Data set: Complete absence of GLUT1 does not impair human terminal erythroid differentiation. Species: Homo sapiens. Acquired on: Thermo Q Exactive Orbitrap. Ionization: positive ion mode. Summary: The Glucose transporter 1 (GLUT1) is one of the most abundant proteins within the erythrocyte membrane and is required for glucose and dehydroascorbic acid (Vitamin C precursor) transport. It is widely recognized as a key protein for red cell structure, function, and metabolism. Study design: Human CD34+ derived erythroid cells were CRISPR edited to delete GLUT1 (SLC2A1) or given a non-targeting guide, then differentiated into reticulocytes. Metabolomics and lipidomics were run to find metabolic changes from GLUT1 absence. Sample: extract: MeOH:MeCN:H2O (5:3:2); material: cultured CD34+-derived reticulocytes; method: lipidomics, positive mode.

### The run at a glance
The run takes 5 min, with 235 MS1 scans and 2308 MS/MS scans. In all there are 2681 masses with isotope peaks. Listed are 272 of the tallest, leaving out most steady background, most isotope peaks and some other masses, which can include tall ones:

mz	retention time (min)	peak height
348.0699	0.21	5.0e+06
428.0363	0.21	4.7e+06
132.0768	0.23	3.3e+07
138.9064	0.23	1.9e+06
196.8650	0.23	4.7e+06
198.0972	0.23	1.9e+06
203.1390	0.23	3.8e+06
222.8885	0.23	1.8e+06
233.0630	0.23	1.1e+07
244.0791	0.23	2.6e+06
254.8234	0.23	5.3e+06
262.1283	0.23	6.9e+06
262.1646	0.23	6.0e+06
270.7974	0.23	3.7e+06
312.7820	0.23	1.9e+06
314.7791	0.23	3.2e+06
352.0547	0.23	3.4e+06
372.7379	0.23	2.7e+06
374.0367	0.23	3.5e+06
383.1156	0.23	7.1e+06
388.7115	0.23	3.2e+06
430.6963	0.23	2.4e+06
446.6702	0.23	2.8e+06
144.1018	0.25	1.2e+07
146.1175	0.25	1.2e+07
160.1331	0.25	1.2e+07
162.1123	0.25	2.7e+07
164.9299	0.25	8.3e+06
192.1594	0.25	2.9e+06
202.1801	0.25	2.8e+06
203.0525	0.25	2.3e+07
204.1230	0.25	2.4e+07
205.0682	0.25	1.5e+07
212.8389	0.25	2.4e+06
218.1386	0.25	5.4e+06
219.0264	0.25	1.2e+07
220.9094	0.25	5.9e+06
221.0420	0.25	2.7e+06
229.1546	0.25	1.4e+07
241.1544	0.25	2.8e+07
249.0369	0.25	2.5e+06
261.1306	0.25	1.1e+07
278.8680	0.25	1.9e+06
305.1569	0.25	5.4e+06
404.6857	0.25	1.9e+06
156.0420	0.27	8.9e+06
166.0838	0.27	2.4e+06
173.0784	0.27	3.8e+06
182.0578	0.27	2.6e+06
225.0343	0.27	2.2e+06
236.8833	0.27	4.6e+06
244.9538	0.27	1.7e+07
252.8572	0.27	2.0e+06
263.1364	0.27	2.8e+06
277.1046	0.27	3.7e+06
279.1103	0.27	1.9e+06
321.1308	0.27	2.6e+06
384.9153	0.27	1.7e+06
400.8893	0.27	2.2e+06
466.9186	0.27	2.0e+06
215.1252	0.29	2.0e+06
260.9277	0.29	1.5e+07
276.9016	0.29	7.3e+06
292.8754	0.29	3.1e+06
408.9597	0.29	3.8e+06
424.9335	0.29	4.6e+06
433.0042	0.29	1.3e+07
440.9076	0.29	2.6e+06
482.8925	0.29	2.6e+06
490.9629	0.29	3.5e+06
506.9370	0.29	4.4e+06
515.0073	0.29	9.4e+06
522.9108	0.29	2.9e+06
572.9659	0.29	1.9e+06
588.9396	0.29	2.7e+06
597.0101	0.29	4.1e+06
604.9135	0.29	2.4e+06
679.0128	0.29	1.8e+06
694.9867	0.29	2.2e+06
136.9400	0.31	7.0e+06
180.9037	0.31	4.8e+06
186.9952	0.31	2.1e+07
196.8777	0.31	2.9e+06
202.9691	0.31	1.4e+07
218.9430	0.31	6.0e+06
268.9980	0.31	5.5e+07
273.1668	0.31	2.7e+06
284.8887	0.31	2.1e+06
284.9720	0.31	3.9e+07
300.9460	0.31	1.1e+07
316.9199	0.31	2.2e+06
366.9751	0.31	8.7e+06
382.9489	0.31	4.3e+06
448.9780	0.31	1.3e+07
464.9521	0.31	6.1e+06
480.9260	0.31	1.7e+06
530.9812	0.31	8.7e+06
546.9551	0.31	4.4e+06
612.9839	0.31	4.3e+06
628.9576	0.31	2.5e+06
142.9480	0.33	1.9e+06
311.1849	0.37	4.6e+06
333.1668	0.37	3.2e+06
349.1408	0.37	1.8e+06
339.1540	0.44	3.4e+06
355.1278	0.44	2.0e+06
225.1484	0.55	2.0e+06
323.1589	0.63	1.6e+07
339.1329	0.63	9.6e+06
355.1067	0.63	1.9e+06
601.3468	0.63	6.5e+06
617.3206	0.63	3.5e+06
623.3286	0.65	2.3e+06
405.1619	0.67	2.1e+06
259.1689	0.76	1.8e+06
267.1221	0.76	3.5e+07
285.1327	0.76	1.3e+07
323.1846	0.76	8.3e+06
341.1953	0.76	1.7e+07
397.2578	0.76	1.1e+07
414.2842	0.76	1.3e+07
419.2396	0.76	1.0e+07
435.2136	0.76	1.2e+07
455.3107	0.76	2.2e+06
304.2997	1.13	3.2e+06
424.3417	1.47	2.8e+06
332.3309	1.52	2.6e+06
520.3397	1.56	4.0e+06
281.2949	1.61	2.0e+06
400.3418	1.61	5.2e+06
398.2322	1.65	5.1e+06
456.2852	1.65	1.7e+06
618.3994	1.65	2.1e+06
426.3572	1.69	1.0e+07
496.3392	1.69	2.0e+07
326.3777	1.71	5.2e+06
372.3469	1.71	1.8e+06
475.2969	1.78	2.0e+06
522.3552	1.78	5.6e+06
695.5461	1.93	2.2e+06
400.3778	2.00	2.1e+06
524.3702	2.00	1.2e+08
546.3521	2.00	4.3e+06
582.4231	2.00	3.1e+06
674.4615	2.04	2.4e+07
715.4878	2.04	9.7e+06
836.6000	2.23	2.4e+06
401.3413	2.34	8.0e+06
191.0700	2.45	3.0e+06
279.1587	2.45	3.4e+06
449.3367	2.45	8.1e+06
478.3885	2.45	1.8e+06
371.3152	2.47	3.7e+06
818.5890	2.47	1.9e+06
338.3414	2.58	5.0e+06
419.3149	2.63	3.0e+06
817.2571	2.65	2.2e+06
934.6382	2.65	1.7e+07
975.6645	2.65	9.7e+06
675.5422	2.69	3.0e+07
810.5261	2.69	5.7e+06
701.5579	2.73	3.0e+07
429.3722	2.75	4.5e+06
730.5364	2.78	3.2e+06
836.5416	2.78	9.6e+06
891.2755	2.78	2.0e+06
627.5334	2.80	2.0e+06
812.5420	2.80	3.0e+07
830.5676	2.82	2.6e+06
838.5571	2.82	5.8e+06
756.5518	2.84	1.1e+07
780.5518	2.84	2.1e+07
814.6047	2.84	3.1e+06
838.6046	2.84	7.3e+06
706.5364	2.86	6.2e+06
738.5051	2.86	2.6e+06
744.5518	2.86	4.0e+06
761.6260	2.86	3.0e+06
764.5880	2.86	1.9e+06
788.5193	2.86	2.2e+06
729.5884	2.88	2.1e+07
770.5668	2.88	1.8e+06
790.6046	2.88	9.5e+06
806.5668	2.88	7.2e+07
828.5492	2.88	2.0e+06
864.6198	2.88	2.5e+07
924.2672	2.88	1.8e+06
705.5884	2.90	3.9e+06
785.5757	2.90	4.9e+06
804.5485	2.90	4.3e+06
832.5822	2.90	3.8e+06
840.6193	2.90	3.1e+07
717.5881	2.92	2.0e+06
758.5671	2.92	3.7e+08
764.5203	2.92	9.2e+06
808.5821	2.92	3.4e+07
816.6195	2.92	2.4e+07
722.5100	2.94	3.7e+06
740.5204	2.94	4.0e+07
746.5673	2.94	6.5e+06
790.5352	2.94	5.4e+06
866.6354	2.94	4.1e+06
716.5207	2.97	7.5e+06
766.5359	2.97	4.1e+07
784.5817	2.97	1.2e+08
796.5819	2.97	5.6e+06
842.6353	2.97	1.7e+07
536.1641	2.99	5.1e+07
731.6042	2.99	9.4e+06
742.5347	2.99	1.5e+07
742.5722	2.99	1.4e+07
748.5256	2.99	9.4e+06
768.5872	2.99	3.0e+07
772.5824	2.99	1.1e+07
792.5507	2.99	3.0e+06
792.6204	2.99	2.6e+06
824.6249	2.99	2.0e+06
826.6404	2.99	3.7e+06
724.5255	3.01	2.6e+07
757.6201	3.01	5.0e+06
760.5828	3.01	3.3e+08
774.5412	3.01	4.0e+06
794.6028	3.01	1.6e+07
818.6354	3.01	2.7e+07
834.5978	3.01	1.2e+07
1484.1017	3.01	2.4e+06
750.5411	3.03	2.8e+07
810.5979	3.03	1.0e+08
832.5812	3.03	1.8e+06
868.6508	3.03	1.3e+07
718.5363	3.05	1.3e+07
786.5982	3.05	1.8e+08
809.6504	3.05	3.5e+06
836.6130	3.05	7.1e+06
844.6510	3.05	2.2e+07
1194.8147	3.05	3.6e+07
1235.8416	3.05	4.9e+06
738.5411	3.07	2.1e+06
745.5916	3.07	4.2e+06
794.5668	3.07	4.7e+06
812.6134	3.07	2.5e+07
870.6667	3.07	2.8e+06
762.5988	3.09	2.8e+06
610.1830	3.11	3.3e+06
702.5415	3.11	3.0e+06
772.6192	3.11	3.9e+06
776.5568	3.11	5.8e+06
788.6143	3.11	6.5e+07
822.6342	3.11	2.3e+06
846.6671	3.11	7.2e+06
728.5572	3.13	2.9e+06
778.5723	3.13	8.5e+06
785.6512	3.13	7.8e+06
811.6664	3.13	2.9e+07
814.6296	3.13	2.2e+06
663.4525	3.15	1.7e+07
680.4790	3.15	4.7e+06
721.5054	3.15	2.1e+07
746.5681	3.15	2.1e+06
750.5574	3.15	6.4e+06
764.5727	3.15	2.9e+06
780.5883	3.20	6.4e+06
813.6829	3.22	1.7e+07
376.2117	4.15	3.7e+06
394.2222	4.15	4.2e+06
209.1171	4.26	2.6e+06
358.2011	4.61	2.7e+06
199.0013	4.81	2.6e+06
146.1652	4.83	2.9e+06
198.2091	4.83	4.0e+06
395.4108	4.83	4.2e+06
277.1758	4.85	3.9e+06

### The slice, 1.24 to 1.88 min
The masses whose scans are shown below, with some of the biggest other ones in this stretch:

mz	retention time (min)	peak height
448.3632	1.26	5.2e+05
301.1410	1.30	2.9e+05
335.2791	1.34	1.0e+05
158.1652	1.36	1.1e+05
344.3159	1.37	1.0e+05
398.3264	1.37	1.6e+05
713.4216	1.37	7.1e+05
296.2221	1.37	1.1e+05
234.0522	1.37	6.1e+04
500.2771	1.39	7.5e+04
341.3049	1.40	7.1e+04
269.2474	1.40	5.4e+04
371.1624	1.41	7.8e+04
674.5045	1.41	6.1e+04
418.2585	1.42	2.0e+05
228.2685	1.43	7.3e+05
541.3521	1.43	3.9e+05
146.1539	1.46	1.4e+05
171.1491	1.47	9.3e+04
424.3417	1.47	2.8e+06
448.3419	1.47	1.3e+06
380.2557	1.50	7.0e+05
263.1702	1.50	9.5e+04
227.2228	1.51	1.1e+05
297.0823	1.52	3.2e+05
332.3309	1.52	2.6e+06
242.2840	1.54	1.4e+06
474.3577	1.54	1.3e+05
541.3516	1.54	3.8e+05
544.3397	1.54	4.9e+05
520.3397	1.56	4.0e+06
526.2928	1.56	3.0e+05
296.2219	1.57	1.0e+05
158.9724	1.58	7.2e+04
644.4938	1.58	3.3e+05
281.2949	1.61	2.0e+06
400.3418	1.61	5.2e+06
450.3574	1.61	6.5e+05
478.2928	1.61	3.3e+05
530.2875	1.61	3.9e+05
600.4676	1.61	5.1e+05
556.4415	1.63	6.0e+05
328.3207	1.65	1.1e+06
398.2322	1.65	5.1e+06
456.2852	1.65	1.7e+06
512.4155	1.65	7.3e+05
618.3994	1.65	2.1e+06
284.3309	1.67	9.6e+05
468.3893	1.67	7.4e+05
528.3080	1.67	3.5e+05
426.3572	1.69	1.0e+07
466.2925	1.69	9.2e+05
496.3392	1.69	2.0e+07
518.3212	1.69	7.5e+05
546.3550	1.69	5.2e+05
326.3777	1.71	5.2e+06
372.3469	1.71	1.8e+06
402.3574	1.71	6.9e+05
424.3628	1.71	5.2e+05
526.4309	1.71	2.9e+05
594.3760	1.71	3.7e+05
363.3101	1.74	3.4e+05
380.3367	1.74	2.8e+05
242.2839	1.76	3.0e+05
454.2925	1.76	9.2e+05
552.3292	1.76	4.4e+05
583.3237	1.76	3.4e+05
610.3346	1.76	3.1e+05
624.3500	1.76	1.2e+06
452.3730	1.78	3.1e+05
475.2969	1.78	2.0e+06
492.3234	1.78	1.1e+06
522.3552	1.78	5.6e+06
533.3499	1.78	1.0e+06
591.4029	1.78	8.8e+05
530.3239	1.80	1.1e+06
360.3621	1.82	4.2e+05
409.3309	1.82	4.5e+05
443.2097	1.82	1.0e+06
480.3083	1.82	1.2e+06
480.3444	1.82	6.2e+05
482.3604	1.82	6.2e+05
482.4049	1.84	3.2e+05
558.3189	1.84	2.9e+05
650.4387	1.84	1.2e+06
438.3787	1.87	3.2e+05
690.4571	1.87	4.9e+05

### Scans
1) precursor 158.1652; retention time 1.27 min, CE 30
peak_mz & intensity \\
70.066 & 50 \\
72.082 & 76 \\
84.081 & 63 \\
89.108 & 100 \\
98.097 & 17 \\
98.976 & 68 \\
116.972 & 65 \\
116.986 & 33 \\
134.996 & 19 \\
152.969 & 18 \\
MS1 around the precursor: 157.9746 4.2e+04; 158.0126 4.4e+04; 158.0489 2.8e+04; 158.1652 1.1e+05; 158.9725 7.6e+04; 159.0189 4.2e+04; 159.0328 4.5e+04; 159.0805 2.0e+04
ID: Likely formula C8H19N3 ([M+H]+, ion C8H20N3+). (p = 0.92).
Possible structures for C8H19N3 [M+H]+ (probability):
- N'-[3-(aziridin-1-yl)propyl]propane-1,3-diamine, NCCCNCCCN1CC1 (20%)
- NCC=CCNCCCCN (in silico) (12%)
- other (68%)
Peak formulas, by exact mass:
- 98.097 = C6H12N+ (loss of C2H8N2)
- 89.108 = C4H13N2+ (loss of C4H7N)
- 84.081 = C5H10N+ (loss of C3H10N2)
- 72.082 = C4H10N+ (loss of C4H10N2)
- 70.066 = C4H8N+ (loss of C4H12N2)

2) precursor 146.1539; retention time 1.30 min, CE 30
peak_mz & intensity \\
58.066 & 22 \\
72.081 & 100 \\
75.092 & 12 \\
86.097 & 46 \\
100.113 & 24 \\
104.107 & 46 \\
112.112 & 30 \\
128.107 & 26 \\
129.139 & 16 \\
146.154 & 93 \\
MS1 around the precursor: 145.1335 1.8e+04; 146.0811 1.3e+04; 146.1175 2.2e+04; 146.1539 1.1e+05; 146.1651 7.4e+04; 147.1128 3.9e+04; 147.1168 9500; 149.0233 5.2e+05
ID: Likely formula C8H19NO ([M+H]+, ion C8H20NO+). (p = 0.86) Class: Organonitrogen compounds. The spectrum may be mixed.
Peak formulas, by exact mass:
- 146.154 = C8H20NO+ precursor
- 112.112 = C7H14N+
- 104.107 = C5H14NO+ (loss of C3H6)
- 100.113 = C6H14N+ (loss of C2H6O)
- 86.097 = C5H12N+ (loss of C3H8O)
- 72.081 = C4H10N+ (loss of C4H10O)
- 58.066 = C3H8N+ (loss of C5H12O)

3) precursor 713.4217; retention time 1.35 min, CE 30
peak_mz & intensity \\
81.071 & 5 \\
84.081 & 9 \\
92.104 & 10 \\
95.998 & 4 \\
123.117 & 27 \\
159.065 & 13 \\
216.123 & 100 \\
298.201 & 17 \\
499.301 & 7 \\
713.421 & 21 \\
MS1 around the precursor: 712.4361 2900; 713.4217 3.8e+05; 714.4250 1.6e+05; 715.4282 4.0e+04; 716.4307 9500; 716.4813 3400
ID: Formula candidates: C36H61N2O12+ 0.42.

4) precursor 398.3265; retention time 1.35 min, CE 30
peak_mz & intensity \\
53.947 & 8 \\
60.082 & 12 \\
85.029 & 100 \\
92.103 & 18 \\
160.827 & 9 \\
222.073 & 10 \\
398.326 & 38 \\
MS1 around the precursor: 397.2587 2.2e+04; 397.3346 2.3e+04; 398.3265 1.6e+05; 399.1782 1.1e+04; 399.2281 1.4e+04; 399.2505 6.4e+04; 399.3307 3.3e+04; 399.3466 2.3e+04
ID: Ion formula C23H44NO4+; adduct and structure open. (p = 0.98). Class: Fatty Acyls.
Peak formulas, by exact mass:
- 398.326 = C23H44NO4+ precursor
- 85.029 = C4H5O2+
- 60.082 = C3H10N+

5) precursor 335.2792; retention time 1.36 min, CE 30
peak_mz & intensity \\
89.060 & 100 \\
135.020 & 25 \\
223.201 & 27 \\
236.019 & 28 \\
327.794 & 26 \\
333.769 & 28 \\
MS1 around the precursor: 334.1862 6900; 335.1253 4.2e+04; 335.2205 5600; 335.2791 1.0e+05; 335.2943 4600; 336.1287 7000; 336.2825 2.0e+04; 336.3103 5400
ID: Ion formula C18H39O5+; adduct and structure open. A better scan would help confirm this. Much of the strong signal is not assigned to this ion.

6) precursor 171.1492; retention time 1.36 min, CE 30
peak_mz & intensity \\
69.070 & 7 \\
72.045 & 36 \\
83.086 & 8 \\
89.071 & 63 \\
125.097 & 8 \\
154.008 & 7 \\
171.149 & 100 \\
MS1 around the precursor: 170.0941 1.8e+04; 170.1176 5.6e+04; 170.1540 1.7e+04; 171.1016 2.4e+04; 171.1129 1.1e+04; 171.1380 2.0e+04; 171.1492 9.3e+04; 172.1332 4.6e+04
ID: Likely formula C9H18N2O ([M+H]+, ion C9H19N2O+). (p = 0.88).
Possible structures for C9H18N2O [M+H]+ (probability):
- 3-Cyclohexyl-1,1-dimethylurea, CN(C)C(=O)NC1CCCCC1 (14%)
- other (86%)
Peak formulas, by exact mass:
- 171.149 = C9H19N2O+ precursor
- 125.097 = C8H13O+ (loss of CH6N2)
- 89.071 = C3H9N2O+ (loss of C6H10)
- 83.086 = C6H11+ (loss of C3H8N2O)
- 72.045 = C3H6NO+ (loss of C6H13N)
- 69.070 = C5H9+ (loss of C4H10N2O)

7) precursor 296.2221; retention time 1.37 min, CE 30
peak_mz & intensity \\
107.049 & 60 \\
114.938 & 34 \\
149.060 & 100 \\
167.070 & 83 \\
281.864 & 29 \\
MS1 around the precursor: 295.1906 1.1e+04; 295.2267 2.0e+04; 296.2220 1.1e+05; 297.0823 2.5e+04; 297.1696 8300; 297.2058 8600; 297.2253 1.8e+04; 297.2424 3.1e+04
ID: Ion formula C17H30NO3+; adduct and structure open. (p = 0.98).
Peak formulas, by exact mass:
- 167.070 = C9H11O3+ (loss of C8H19N)
- 149.060 = C9H9O2+
- 107.049 = C7H7O+ (loss of C10H23NO2)

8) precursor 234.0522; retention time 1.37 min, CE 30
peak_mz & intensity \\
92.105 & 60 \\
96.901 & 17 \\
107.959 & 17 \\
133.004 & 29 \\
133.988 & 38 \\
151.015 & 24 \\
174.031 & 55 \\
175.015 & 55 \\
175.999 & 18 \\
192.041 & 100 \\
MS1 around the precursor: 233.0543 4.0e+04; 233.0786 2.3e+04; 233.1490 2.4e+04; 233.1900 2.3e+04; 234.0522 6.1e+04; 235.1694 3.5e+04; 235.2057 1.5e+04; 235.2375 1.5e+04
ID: Neutral losses: C2H2O to 192.041, C2H4O2 to 174.031.

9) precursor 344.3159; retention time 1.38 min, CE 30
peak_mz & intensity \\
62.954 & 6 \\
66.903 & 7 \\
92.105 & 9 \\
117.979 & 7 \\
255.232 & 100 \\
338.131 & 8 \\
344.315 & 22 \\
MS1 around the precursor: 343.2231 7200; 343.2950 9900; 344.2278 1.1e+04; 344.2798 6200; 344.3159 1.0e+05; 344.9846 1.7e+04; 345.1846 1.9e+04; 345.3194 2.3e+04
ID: Ion formula C20H42NO3+; adduct and structure open. (p = 0.99).
Peak formulas, by exact mass:
- 344.315 = C20H42NO3+ precursor
- 255.232 = C16H31O2+ (loss of C4H11NO)

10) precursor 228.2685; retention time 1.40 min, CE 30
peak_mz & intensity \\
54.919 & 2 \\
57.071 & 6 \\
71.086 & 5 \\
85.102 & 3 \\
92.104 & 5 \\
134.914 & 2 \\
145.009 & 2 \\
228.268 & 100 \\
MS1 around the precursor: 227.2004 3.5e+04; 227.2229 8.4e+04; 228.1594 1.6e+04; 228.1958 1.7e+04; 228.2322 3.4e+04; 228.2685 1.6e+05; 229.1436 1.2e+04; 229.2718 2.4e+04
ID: Ion formula C15H34N+; adduct and structure open. (p = 0.99).
Peak formulas, by exact mass:
- 228.268 = C15H34N+ precursor
- 85.102 = C6H13+ (loss of C9H21N)
- 71.086 = C5H11+ (loss of C10H23N)
- 57.071 = C4H9+ (loss of C11H25N)

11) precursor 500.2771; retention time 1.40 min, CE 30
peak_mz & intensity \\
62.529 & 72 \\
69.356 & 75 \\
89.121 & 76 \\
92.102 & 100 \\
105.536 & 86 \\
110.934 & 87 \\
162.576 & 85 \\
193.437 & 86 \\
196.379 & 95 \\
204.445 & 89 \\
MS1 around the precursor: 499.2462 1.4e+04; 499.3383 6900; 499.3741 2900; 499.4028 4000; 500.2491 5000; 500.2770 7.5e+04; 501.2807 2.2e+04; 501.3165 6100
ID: Ion formula probably C28H34N7O2+. Much of the strong signal is not assigned to this ion.

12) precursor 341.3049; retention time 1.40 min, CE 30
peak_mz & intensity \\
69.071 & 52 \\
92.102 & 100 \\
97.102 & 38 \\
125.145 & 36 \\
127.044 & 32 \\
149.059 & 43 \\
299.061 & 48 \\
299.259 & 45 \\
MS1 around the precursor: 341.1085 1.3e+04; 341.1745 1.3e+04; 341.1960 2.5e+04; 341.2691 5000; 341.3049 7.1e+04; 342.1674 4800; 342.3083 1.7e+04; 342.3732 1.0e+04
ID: Ion formula probably C21H41O3+. Much of the strong signal is not assigned to this ion.

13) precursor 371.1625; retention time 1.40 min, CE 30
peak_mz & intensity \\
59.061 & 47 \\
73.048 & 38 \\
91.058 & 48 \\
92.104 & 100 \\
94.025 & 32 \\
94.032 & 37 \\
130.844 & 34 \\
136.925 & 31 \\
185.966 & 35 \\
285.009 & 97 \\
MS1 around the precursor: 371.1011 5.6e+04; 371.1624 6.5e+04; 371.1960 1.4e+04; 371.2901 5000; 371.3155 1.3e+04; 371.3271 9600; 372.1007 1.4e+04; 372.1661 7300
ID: Likely siloxane background ion. A better scan would help confirm this. (p = 0.93) The spectrum may be mixed.

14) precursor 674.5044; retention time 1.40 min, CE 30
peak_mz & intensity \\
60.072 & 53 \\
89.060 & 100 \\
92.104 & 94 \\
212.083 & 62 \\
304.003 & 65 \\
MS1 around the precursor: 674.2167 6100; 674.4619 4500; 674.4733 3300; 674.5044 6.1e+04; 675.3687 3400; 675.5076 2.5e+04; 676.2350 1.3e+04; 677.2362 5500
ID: Ion formula C33H72NO12+; adduct and structure open. A better scan would help confirm this.

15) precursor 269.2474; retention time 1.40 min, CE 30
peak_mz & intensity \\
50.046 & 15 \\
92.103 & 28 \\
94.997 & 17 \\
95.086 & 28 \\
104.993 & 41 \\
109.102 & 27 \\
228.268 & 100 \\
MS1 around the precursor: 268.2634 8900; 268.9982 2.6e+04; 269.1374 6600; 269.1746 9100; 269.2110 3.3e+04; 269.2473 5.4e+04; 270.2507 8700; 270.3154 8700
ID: No annotation. The spectrum may be mixed.

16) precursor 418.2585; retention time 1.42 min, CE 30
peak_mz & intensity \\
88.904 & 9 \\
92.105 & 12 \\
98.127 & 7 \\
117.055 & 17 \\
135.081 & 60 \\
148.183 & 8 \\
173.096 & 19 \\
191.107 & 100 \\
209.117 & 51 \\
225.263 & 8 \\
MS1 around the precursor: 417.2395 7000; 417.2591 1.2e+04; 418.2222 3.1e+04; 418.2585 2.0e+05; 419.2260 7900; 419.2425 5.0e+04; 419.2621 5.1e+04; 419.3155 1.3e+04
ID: Likely formula C24H32O5 ([M+NH4]+, ion C24H36NO5+). (p = 0.98).
Possible structures for C24H32O5 [M+NH4]+ (probability):
- CCCOCC(O)COc1ccc(C(C)(C)c2ccc(OCC3CO3)cc2)cc1 (27%)
- CC(C)OCC(O)COc1ccc(C(C)(C)c2ccc(OCC3CO3)cc2)cc1 (in silico) (16%)
- other (57%)
Peak formulas, by exact mass:
- 191.107 = C12H15O2+
- 173.096 = C12H13O+
- 135.081 = C9H11O+
- 117.055 = C5H9O3+

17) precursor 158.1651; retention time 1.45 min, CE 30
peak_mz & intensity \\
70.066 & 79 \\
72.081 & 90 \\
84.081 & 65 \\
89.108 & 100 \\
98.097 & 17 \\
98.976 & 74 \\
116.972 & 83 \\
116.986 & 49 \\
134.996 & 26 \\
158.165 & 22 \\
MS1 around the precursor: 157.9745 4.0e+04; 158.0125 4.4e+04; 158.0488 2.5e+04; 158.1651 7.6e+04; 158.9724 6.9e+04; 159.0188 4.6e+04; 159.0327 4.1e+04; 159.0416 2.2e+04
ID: Likely formula C8H19N3 ([M+H]+, ion C8H20N3+). (p = 0.92).
Possible structures for C8H19N3 [M+H]+ (probability):
- N'-[3-(aziridin-1-yl)propyl]propane-1,3-diamine, NCCCNCCCN1CC1 (20%)
- NCC=CCNCCCCN (in silico) (12%)
- other (68%)
Peak formulas, by exact mass:
- 158.165 = C8H20N3+ precursor
- 98.097 = C6H12N+ (loss of C2H8N2)
- 89.108 = C4H13N2+ (loss of C4H7N)
- 84.081 = C5H10N+ (loss of C3H10N2)
- 72.081 = C4H10N+ (loss of C4H10N2)
- 70.066 = C4H8N+ (loss of C4H12N2)

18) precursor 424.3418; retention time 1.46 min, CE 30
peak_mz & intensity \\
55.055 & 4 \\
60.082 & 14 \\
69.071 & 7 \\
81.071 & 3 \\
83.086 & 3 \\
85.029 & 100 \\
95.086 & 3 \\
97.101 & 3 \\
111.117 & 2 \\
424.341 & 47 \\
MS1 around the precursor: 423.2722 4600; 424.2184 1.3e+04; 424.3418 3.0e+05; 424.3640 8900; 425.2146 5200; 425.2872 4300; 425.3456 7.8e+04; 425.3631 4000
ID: Ion formula C25H46NO4+; adduct and structure open. (p = 1.00).
Peak formulas, by exact mass:
- 424.341 = C25H46NO4+ precursor
- 85.029 = C4H5O2+
- 69.071 = C5H9+
- 60.082 = C3H10N+

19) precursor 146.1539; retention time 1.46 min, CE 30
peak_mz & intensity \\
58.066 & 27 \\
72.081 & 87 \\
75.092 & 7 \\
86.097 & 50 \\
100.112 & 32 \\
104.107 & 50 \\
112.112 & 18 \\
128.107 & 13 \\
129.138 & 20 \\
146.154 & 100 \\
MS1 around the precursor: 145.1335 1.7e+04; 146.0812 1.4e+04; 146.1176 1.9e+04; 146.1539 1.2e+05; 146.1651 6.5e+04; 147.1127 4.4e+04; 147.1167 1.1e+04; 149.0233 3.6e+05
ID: Likely formula C8H19NO ([M+H]+, ion C8H20NO+). (p = 0.86).
Peak formulas, by exact mass:
- 146.154 = C8H20NO+ precursor
- 112.112 = C7H14N+
- 104.107 = C5H14NO+ (loss of C3H6)
- 100.112 = C6H14N+ (loss of C2H6O)
- 86.097 = C5H12N+ (loss of C3H8O)
- 72.081 = C4H10N+ (loss of C4H10O)
- 58.066 = C3H8N+ (loss of C5H12O)

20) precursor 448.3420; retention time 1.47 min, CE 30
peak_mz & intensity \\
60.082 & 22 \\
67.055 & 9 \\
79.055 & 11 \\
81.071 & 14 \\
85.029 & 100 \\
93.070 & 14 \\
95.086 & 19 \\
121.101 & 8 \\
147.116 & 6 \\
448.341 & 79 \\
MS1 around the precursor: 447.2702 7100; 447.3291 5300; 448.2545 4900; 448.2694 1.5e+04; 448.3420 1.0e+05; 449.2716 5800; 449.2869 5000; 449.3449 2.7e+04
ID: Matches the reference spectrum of CAR 20:4: C27H45NO4, ion [M+H]+.
Peak formulas, by exact mass:
- 448.341 = C27H46NO4+ precursor
- 121.101 = C9H13+
- 95.086 = C7H11+
- 93.070 = C7H9+
- 85.029 = C4H5O2+
- 81.071 = C6H9+
- 79.055 = C6H7+
- 67.055 = C5H7+
- 60.082 = C3H10N+

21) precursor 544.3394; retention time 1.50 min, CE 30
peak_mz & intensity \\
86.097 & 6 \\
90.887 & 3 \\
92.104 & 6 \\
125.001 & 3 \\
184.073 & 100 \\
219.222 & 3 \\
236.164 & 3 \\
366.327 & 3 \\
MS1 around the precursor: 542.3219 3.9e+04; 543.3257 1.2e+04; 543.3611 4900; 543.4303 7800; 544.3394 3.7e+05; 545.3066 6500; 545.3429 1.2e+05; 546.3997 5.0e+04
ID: Tentatively the lipid LPC 20:4 (C28H50NO7P, [M+H]+). (p = 0.52).
Peak formulas, by exact mass:
- 184.073 = C5H15NO4P+
- 86.097 = C5H12N+

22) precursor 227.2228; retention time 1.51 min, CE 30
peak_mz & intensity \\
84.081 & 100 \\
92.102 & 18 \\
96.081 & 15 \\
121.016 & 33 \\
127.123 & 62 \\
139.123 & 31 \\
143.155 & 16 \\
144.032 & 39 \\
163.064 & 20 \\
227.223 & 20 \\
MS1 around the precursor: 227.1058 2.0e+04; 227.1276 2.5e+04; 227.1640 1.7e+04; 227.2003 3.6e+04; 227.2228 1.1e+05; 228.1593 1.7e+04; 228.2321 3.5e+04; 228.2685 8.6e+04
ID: Ion formula probably C12H27N4+. (p = 0.63) The spectrum may be mixed.
Possible structures for C12H26N4 [M+H]+ (probability):
- 1,5,9,13-tetrazacyclohexadec-13-ene, C1=NCCCNCCCNCCCNCC1 (4%)
- 1,4,8,11-tetrazabicyclo[6.6.2]hexadecane, C1CNCCN2CCCNCCN(C1)CC2 (4%)
- 1,5,8,12-tetrazabicyclo[10.2.2]hexadecane, C1CNCCNCCCN2CCN(C1)CC2 (4%)
- other (88%)
Peak formulas, by exact mass:
- 227.223 = C12H27N4+ precursor
- 143.155 = C8H19N2+ (loss of C4H8N2)
- 139.123 = C8H15N2+ (loss of C4H12N2)
- 127.123 = C7H15N2+ (loss of C5H12N2)
- 96.081 = C6H10N+ (loss of C6H17N3)
- 84.081 = C5H10N+ (loss of C7H17N3)

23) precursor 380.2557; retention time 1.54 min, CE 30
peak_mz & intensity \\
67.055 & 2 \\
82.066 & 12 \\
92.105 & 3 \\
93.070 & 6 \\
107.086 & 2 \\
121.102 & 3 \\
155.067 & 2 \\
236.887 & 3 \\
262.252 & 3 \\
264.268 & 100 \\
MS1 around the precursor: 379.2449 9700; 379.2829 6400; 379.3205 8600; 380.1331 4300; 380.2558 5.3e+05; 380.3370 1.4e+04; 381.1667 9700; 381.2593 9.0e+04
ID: C18H38NO5P, seen as [M+H]+: SPBP 18:1;O2.
Peak formulas, by exact mass:
- 121.102 = C9H13+
- 107.086 = C8H11+
- 93.070 = C7H9+
- 82.066 = C5H8N+
- 67.055 = C5H7+

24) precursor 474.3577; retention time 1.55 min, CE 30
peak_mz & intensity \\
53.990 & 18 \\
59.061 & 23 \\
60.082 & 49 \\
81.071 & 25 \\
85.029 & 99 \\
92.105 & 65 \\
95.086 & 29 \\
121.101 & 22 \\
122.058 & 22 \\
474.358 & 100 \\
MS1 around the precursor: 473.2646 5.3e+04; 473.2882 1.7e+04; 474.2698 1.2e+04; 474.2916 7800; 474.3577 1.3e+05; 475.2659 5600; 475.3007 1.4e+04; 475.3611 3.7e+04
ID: Ion formula C29H48NO4+; adduct and structure open. (p = 0.97).
Peak formulas, by exact mass:
- 474.358 = C29H48NO4+ precursor
- 121.101 = C9H13+
- 95.086 = C7H11+
- 85.029 = C4H5O2+
- 81.071 = C6H9+
- 60.082 = C3H10N+

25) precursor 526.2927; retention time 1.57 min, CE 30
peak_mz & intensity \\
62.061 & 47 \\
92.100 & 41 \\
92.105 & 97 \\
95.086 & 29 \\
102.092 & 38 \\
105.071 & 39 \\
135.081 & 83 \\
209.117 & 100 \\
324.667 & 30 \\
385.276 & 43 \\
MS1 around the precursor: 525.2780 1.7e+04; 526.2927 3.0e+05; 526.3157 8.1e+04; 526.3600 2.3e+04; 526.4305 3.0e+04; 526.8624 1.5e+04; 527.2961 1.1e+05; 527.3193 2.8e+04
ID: Level 3: LPE 22:6 | C27H44NO7P | [M+H]+.
Peak formulas, by exact mass:
- 385.276 = C25H37O3+ (loss of C2H8NO4P)
- 209.117 = C12H17O3+
- 135.081 = C9H11O+
- 105.071 = C8H9+
- 102.092 = C5H12NO+
- 95.086 = C7H11+
- 62.061 = C2H8NO+

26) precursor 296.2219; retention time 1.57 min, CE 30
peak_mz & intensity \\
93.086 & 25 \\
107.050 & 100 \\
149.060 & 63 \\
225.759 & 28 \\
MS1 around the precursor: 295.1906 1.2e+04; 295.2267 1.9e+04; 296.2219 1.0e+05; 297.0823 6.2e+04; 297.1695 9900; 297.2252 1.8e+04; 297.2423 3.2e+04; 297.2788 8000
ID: Ion formula C17H30NO3+; adduct and structure open. (p = 0.97).
Peak formulas, by exact mass:
- 149.060 = C9H9O2+
- 107.050 = C7H7O+ (loss of C10H23NO2)

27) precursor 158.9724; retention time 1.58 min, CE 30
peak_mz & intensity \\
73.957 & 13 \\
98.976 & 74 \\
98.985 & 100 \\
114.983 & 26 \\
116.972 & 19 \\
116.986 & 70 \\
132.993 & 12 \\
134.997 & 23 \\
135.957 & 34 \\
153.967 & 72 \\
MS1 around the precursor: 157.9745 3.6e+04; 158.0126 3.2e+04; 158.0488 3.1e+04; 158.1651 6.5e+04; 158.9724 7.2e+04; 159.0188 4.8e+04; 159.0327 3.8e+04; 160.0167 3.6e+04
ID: Likely inorganic or metal-containing ion. (p = 0.80) The spectrum may be mixed.

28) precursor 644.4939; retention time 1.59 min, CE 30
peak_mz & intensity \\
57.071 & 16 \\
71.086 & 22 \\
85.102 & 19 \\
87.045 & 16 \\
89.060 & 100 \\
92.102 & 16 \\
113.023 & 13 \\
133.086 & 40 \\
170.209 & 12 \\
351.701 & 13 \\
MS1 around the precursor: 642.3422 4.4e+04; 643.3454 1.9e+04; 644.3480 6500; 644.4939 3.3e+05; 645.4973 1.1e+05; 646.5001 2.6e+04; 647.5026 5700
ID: Likely formula C32H66O11 ([M+NH4]+, ion C32H70NO11+). (p = 0.93). Class: Organooxygen compounds.
Possible structures for C32H66O11 [M+NH4]+ (probability):
- CCCCCCCCCCCCOCCOCCOCCOCCOCCOCCOCCOCCOCCOCCO (53%)
- other (47%)
Peak formulas, by exact mass:
- 133.086 = C6H13O3+
- 113.023 = C5H5O3+
- 89.060 = C4H9O2+
- 87.045 = C4H7O2+
- 85.102 = C6H13+
- 71.086 = C5H11+
- 57.071 = C4H9+

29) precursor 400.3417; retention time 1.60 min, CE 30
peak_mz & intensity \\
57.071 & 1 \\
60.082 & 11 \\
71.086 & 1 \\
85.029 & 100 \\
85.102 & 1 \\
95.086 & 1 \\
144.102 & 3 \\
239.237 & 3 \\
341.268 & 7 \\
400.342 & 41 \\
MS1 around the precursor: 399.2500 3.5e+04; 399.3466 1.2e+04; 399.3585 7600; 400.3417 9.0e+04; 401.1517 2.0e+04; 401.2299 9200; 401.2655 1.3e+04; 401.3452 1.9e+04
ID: Ion formula C23H46NO4+; adduct and structure open. (p = 1.00).
Peak formulas, by exact mass:
- 400.342 = C23H46NO4+ precursor
- 341.268 = C20H37O4+ (loss of C3H9N)
- 85.029 = C4H5O2+
- 60.082 = C3H10N+

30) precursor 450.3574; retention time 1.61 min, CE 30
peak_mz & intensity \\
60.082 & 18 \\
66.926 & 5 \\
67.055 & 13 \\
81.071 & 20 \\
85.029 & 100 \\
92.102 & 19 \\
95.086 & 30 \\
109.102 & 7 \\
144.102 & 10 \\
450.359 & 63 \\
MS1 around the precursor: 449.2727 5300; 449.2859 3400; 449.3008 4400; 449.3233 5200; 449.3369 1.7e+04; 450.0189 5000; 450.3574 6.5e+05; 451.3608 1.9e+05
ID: Ion formula C27H48NO4+; adduct and structure open. (p = 1.00).
Peak formulas, by exact mass:
- 450.359 = C27H48NO4+ precursor
- 144.102 = C7H14NO2+
- 109.102 = C8H13+
- 95.086 = C7H11+
- 85.029 = C4H5O2+
- 81.071 = C6H9+
- 67.055 = C5H7+
- 60.082 = C3H10N+

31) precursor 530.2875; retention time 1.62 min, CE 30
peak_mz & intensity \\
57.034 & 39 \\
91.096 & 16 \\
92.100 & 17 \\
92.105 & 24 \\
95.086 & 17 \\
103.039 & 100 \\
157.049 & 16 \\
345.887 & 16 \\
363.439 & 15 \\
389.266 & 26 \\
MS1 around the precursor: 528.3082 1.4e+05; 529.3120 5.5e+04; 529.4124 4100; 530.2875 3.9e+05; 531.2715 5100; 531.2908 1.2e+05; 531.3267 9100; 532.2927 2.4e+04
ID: Ion formula probably C26H45NO8P+. (p = 0.74).
Peak formulas, by exact mass:
- 103.039 = C4H7O3+
- 95.086 = C7H11+
- 57.034 = C3H5O+

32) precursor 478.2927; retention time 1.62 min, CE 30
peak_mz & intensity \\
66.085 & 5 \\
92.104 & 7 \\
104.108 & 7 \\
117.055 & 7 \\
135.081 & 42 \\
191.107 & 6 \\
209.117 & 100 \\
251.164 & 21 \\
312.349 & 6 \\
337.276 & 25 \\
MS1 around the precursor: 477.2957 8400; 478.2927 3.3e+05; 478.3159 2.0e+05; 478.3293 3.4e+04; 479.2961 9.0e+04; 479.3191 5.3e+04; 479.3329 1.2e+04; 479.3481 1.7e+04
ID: Formula candidates: C23H45NO7P+ 0.80. The first would be C23H44NO7P as [M+H]+. Under C23H45NO7P+: fragments: 337.276 C21H37O3+, 251.164 C15H23O3+, 209.117 C12H17O3+, 191.107 C12H15O2+, 135.081 C9H11O+, 117.055 C5H9O3+, 104.108 C5H14NO+. Neutral losses: C2H8NO4P to 337.276.

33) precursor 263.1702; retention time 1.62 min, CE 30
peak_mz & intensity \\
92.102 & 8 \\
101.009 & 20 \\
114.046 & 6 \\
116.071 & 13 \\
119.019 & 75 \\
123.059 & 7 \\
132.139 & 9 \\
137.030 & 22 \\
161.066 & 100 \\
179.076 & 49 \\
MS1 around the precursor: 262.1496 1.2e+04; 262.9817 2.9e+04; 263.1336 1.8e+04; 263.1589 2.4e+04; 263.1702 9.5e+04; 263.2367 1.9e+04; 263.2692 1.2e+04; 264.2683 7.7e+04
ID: Not annotated. The spectrum may be mixed.

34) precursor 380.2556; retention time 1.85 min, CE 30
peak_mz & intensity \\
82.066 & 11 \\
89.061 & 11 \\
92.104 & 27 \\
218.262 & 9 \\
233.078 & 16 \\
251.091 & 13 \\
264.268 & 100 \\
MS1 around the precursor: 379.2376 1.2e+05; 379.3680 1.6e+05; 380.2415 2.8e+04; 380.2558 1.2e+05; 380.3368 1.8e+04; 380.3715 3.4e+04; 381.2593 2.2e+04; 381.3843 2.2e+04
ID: Likely the lipid SPBP 18:1;O2 (C18H38NO5P, [M+H]+).

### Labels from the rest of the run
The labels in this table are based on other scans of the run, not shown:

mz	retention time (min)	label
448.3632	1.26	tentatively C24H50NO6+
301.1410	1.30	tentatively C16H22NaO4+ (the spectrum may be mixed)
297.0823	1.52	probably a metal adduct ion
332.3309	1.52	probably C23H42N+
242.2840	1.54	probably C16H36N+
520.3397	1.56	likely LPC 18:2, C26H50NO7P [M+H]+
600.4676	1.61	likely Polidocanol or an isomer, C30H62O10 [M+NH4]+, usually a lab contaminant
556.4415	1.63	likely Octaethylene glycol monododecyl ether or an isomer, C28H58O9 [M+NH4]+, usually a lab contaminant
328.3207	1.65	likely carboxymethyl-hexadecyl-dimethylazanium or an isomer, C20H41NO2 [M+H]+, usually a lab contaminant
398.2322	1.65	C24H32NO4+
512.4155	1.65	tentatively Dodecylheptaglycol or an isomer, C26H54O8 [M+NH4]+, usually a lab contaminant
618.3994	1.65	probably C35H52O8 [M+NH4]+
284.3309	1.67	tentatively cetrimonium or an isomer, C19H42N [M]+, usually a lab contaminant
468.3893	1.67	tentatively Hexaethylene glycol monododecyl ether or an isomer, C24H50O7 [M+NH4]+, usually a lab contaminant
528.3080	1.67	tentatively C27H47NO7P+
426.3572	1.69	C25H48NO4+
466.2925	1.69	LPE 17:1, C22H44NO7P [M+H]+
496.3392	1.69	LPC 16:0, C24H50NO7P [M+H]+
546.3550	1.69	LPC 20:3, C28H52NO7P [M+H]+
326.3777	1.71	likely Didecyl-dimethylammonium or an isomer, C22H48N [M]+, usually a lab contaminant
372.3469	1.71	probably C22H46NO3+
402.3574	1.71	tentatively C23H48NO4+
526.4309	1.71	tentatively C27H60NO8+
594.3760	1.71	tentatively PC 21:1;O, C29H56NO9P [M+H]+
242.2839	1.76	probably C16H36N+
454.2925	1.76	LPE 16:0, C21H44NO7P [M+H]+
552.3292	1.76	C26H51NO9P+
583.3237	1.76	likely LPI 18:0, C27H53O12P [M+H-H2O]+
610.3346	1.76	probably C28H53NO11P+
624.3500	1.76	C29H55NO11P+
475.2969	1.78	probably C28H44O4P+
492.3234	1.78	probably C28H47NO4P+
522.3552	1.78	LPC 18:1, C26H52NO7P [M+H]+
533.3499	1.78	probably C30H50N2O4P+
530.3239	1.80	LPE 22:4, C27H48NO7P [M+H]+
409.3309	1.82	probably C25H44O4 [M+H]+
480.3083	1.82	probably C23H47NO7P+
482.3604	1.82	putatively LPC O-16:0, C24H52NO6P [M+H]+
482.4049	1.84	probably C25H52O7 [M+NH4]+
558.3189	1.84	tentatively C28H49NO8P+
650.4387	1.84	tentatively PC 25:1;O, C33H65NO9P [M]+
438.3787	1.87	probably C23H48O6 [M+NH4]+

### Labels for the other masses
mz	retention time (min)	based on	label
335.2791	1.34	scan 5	probably C18H39O5+ (the spectrum may be mixed)
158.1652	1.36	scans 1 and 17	probably C8H19N3 [M+H]+
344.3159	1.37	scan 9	C20H42NO3+
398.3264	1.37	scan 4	C23H44NO4+
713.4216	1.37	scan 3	unlabelled
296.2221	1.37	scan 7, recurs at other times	C17H30NO3+ (perhaps background, or a peak's tail)
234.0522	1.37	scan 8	unlabelled
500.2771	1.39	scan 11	tentatively C28H34N7O2+ (the spectrum may be mixed)
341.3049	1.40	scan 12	tentatively C21H41O3+ (the spectrum may be mixed)
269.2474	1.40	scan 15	unlabelled
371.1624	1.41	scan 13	probably a siloxane background ion
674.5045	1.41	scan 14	probably C33H72NO12+
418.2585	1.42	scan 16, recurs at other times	probably C24H32O5 [M+NH4]+ (perhaps background, or a peak's tail)
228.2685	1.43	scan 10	C15H34N+
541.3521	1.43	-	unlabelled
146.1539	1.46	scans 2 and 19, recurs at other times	probably C8H19NO [M+H]+ (the spectrum may be mixed) (perhaps background, or a peak's tail)
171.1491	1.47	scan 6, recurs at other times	probably C9H18N2O [M+H]+ (perhaps background, or a peak's tail)
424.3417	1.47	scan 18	C25H46NO4+
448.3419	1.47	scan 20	putatively CAR 20:4, C27H45NO4 [M+H]+
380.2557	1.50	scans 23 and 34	putatively SPBP 18:1;O2, C18H38NO5P [M+H]+
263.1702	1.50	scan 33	unlabelled
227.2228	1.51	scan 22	tentatively C12H27N4+ (the spectrum may be mixed)
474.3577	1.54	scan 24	C29H48NO4+
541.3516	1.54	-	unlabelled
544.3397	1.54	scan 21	tentatively LPC 20:4, C28H50NO7P [M+H]+
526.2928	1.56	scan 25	LPE 22:6, C27H44NO7P [M+H]+
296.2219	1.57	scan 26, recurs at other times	C17H30NO3+ (perhaps background, or a peak's tail)
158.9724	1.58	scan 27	probably an inorganic or metal-containing ion
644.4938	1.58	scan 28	probably C32H66O11 [M+NH4]+, in a PEG-type series, so probably a contaminant
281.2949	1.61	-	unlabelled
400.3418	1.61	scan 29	C23H46NO4+
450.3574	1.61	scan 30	C27H48NO4+
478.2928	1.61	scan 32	unlabelled
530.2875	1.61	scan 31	tentatively C26H45NO8P+
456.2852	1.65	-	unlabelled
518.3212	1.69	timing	probably [M+Na]+ of the molecule that gives 496.3392 (LPC 16:0)
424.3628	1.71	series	probably a PEG-type polymer or detergent, one of a series with steps of C2H4O
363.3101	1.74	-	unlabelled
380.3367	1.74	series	probably a PEG-type polymer or detergent, one of a series with steps of C2H4O
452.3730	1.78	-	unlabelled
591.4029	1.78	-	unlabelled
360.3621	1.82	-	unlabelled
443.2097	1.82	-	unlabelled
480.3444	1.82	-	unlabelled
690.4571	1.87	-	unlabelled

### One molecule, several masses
- At 1.69 min, 2 masses probably come from one molecule, LPC 16:0 (C24H50NO7P): 496.3392 [M+H]+ and 518.3212 [M+Na]+.